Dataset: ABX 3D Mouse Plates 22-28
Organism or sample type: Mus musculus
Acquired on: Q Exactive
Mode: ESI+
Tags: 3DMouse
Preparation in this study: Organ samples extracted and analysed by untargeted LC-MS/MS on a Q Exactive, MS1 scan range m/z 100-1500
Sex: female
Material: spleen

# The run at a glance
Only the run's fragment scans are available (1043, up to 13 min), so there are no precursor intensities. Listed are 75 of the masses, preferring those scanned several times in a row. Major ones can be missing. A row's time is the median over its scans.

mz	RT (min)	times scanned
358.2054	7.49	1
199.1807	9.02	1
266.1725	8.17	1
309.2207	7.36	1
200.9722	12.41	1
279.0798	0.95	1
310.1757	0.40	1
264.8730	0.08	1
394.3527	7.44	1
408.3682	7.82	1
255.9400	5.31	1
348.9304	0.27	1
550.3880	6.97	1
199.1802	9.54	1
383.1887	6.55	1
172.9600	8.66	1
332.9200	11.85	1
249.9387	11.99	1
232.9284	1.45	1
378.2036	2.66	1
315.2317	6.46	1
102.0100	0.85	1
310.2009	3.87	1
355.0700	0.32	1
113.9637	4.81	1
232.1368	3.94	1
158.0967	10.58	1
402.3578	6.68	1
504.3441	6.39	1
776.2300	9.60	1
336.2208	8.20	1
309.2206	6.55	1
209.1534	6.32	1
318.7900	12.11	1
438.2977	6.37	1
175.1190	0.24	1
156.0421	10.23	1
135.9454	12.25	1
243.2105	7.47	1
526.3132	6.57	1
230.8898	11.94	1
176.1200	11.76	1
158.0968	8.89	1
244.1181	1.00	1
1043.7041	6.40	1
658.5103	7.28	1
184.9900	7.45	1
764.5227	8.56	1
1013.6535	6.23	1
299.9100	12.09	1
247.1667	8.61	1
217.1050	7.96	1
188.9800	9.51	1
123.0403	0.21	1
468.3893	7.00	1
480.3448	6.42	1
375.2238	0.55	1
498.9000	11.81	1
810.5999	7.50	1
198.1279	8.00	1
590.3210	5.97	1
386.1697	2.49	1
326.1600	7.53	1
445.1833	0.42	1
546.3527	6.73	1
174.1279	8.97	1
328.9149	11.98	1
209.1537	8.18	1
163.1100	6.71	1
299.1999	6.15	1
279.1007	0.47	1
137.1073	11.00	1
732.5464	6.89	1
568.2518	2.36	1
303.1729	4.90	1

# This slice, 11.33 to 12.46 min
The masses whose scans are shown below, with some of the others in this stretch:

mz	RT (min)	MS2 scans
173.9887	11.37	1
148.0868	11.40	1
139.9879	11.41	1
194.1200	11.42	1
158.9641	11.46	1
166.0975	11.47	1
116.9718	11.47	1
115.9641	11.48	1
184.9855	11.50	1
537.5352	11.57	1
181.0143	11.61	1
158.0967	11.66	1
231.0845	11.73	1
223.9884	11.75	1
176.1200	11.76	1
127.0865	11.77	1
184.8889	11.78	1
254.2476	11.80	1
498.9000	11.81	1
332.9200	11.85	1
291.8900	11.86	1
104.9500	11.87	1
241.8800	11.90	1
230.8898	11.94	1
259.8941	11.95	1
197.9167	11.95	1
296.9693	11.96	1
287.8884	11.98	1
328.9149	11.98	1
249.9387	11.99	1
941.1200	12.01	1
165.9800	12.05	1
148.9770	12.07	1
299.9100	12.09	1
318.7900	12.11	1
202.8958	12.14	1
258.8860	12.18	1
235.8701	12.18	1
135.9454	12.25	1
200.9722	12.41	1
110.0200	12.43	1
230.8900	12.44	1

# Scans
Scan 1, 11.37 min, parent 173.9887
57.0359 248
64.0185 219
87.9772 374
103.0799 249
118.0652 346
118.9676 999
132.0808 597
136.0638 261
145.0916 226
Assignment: No confident match or formula.

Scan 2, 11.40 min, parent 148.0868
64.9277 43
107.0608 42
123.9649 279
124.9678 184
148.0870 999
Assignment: Tentative composition C8H10N3+.

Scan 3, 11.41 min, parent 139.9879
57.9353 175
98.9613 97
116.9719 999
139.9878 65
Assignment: Likely inorganic or metal-containing ion.

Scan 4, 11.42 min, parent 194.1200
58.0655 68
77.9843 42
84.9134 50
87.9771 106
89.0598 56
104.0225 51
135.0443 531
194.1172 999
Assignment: Likely formula C11H15NO2 ([M+H]+, ion C11H16NO2+).
Annotated peaks: 194.1172 = precursor; 135.0443 = C8H7O2+ loss of C3H9N; 58.0655 = C3H8N+
Candidates for C11H15NO2 [M+H]+, with the chance of each: Butyl 4-aminobenzoate, CCCCOC(=O)c1ccc(N)cc1: 20%; pentyl pyridine-4-carboxylate, CCCCCOC(=O)c1ccncc1: 4%; none of these: 76%

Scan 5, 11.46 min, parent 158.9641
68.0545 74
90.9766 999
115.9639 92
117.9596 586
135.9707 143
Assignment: Likely salt cluster ion.

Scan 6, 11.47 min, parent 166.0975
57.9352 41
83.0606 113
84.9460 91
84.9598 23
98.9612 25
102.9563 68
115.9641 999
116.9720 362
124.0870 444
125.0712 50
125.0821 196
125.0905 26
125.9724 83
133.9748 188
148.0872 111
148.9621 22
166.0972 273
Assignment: Composition C8H12N3O+; not identified further. A better scan would help confirm this. Some main peaks are unassigned, so the spectrum may be mixed.

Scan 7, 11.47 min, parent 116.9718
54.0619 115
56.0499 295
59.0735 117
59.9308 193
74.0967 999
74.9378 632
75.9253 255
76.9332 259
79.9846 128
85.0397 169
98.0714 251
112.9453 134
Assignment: Likely inorganic or metal-containing ion.

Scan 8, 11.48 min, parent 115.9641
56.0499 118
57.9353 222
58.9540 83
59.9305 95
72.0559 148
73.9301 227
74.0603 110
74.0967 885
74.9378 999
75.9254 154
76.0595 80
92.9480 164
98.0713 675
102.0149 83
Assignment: Likely inorganic or metal-containing ion. A better scan would help confirm this.

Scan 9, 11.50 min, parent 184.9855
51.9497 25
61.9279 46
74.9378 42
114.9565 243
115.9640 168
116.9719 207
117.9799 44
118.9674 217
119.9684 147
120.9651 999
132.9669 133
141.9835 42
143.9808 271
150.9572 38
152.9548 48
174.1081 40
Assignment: Likely inorganic or metal-containing ion.

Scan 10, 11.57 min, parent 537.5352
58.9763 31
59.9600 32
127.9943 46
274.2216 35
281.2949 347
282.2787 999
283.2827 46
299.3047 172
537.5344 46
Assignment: [M+H]+ of C34H68N2O2; a weak lead is N-[2-(hexadecanoylamino)ethyl]hexadecanamide, CCCCCCCCCCCCCCCC(=O)NCCNC(=O)CCCCCCCCCCCCCCC or something close to it. Likely class: Fatty Acyls.
Annotated peaks: 537.5344 = precursor; 282.2787 = C18H36NO+; 281.2949 = C18H37N2+

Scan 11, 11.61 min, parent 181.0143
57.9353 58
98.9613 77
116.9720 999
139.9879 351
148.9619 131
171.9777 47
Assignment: Likely inorganic or metal-containing ion.

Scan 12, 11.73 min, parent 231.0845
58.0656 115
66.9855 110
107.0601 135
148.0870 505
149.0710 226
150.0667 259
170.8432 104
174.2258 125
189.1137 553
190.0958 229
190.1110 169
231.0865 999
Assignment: Tentative composition C9H12N4NaO2+. This ion alone may not settle the call.

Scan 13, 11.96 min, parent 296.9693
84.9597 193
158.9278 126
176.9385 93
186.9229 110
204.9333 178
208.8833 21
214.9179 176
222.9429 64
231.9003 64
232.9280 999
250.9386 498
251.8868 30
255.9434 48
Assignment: Likely inorganic or metal-containing ion.

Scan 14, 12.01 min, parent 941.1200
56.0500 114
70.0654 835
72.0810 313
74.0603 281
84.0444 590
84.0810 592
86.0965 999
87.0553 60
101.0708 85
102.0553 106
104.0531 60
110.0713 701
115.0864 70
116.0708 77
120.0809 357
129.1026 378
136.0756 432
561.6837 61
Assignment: Small ions: 136.0756 C8H10NO+, 129.1026 C6H13N2O+, 120.0809 C8H10N+, 116.0708 C5H10NO2+, 115.0864 C5H11N2O+, 110.0713 C5H8N3+, 102.0553 C4H8NO2+, 101.0708 C4H9N2O+, 87.0553 C3H7N2O+, 86.0965 C5H12N+, 84.0810 C5H10N+, 84.0444 C4H6NO+, 74.0603 C3H8NO+, 72.0810 C4H10N+, 70.0654 C4H8N+, 56.0500 C3H6N+.

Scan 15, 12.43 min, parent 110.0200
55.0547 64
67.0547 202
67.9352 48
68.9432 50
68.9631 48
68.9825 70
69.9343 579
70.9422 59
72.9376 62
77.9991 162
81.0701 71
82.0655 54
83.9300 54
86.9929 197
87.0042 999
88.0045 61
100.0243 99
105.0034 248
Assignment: No annotation.

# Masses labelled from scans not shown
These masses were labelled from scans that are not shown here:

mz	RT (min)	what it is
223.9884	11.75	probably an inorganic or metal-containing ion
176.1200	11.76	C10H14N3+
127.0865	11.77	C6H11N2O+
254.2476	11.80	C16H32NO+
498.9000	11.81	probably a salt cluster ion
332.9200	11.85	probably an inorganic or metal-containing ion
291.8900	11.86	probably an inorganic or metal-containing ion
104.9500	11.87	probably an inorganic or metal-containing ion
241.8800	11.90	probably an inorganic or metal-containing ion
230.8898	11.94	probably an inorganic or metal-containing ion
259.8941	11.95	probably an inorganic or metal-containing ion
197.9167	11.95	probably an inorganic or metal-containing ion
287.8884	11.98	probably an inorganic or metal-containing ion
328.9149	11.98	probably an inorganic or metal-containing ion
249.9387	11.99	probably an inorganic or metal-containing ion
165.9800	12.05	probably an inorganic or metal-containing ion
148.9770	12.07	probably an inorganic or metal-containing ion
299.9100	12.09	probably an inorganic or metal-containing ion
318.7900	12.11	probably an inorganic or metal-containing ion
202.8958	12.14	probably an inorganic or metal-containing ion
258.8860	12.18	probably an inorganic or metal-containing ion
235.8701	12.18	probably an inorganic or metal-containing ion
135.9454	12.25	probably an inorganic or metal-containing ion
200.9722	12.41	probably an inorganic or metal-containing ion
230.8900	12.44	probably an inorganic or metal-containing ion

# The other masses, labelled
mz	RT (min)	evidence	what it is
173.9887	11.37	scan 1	unlabelled
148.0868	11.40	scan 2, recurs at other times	tentatively C8H10N3+ (perhaps background, or a peak's tail)
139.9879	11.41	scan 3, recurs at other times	probably an inorganic or metal-containing ion (perhaps background, or a peak's tail)
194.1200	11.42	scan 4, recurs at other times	probably C11H15NO2 [M+H]+ (perhaps background, or a peak's tail)
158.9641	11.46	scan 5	probably a salt cluster ion
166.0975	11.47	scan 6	probably C8H12N3O+ (the spectrum may be mixed)
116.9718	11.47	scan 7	probably an inorganic or metal-containing ion
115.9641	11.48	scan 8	probably an inorganic or metal-containing ion
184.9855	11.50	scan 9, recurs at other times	probably an inorganic or metal-containing ion (perhaps background, or a peak's tail)
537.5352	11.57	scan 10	tentatively N-[2-(hexadecanoylamino)ethyl]hexadecanamide or an isomer, C34H68N2O2 [M+H]+, usually a lab contaminant
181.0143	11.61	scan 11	probably an inorganic or metal-containing ion
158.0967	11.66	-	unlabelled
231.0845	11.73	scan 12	tentatively C9H12N4NaO2+
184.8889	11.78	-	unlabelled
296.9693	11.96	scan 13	probably an inorganic or metal-containing ion
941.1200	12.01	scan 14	unlabelled
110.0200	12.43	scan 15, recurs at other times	unlabelled (perhaps background, or a peak's tail)